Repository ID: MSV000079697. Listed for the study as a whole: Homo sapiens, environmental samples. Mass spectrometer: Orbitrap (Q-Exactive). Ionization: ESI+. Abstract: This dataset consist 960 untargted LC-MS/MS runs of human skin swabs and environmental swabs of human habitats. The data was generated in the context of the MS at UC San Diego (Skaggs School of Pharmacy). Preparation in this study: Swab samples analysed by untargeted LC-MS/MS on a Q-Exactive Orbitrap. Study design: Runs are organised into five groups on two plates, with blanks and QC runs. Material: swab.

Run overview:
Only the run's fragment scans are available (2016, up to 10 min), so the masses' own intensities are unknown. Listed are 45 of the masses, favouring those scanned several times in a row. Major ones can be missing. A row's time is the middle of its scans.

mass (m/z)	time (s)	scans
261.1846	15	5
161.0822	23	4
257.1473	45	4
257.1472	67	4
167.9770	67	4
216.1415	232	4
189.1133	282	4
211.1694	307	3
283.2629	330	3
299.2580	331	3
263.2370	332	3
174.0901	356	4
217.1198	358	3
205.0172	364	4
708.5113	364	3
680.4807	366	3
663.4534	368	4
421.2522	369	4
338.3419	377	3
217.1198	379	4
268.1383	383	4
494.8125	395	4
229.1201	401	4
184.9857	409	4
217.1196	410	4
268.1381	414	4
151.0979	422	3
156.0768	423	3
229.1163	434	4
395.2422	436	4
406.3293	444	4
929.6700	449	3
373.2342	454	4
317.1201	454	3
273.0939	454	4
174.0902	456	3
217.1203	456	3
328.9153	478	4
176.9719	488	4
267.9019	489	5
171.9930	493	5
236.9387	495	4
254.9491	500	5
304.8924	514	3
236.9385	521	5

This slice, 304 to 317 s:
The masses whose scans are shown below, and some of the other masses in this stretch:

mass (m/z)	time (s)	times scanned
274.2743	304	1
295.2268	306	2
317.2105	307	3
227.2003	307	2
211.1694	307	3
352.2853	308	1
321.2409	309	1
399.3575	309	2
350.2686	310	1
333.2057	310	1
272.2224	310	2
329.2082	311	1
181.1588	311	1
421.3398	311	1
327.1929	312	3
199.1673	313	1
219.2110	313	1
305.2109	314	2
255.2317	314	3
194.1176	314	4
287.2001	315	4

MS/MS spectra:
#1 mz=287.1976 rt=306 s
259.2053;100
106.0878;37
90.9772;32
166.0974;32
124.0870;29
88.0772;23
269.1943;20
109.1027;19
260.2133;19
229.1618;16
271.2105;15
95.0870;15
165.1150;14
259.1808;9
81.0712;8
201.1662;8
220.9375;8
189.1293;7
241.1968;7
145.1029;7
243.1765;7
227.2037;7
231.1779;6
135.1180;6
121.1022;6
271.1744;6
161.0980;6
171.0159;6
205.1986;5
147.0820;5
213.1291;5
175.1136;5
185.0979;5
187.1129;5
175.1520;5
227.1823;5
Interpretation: Low-mass fragments fit 135.1180 C10H15+, 124.0870 C6H10N3+, 121.1022 C9H13+.

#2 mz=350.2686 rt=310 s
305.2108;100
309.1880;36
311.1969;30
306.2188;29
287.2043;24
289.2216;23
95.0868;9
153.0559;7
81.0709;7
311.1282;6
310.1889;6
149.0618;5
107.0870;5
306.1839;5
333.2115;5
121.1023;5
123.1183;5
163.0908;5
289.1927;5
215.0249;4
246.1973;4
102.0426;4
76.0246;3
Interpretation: The ion is C21H36NO3+. A better scan would help confirm this.

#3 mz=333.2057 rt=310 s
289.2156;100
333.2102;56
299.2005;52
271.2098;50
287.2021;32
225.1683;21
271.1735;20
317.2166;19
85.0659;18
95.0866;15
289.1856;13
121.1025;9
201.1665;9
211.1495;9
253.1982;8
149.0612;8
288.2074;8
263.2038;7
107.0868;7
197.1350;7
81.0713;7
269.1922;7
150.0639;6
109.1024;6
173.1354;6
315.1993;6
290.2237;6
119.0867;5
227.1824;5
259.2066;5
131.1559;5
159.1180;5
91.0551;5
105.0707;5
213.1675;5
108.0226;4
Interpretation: Neutral losses: CH2O2 to 287.2021. Low-mass fragments fit 159.1180 C12H15+, 119.0867 C9H11+, 105.0707 C8H9+, 95.0866 C7H11+, 91.0551 C7H7+.

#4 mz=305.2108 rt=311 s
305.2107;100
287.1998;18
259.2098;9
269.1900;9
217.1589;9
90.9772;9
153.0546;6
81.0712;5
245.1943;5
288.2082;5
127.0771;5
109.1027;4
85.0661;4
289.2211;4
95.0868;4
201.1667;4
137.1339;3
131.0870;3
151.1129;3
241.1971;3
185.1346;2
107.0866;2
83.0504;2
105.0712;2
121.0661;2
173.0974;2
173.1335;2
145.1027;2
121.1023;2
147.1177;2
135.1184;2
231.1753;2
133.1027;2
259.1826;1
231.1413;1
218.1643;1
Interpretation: Neutral losses: 2 H2O to 269.1900, CH2O2 + H2O to 241.1971. Assigned ions: 217.1589 C15H21O+, 153.0546 C8H9O3+, 81.0712 C6H9+. The ion is C19H29O3+.

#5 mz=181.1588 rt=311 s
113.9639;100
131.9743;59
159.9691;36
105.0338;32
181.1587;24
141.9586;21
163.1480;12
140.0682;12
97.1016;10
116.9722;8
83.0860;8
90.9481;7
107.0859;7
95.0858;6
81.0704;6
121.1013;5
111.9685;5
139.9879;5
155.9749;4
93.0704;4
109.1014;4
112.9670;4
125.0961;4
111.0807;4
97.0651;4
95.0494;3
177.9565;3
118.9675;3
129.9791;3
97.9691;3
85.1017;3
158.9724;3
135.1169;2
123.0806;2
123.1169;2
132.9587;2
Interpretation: Neutral losses: H2O to 163.1480. The ion is C12H21O+. A better scan would help confirm this. Some main peaks are unassigned, so the spectrum may be mixed.

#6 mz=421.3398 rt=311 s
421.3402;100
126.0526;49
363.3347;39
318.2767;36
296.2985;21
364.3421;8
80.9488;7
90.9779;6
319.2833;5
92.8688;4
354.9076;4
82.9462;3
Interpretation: The ion is C23H46N2NaO3+. Another ion of the same compound would help confirm this.

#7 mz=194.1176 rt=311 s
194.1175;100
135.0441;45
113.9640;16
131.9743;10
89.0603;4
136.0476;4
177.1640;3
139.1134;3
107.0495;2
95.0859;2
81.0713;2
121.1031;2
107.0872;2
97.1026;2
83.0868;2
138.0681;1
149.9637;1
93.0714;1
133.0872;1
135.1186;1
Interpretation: Neutral losses: C3H9N to 135.0441. The ion is C11H16NO2+. A better scan would help confirm this.

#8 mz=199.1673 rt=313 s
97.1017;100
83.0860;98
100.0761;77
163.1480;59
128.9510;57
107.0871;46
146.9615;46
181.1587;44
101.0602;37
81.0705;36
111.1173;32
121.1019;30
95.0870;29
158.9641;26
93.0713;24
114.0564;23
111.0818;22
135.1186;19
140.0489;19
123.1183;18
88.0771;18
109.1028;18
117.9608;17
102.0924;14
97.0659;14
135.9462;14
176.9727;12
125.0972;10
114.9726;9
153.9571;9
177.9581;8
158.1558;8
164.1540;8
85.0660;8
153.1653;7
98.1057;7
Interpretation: Neutral losses: H2O to 181.1587, 2 H2O to 163.1480. Low-mass fragments fit 125.0972 C8H13O+.

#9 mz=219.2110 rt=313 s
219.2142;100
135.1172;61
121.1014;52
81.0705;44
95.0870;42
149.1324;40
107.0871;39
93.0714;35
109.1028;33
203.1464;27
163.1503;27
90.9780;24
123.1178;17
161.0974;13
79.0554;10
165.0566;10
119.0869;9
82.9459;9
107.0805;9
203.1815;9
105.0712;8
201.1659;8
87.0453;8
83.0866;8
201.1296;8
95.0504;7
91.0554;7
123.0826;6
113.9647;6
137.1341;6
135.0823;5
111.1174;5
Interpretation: Neutral losses: C4H8 to 163.1503. Low-mass fragments fit 135.1172 C10H15+, 123.1178 C9H15+, 121.1014 C9H13+, 111.1174 C8H15+, 81.0705 C6H9+. Candidate ion formulas, none certain: C16H27+, score 0.22.

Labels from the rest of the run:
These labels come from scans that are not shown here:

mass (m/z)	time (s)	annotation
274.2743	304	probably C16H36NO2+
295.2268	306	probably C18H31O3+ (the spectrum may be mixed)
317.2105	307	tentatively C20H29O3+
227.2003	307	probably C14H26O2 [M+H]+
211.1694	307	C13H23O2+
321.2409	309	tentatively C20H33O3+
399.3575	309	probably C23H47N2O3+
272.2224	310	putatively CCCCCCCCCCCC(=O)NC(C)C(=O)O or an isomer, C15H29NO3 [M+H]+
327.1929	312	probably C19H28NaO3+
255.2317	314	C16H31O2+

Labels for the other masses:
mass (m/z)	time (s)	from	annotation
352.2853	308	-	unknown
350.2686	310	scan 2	probably C21H36NO3+
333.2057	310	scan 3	unknown
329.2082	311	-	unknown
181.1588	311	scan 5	probably C12H21O+ (the spectrum may be mixed)
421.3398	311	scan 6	probably C23H46N2NaO3+
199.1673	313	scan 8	unknown
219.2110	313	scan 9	unknown
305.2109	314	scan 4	probably C19H29O3+
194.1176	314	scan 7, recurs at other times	probably C11H16NO2+ (perhaps background, or a peak's tail)
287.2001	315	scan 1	unknown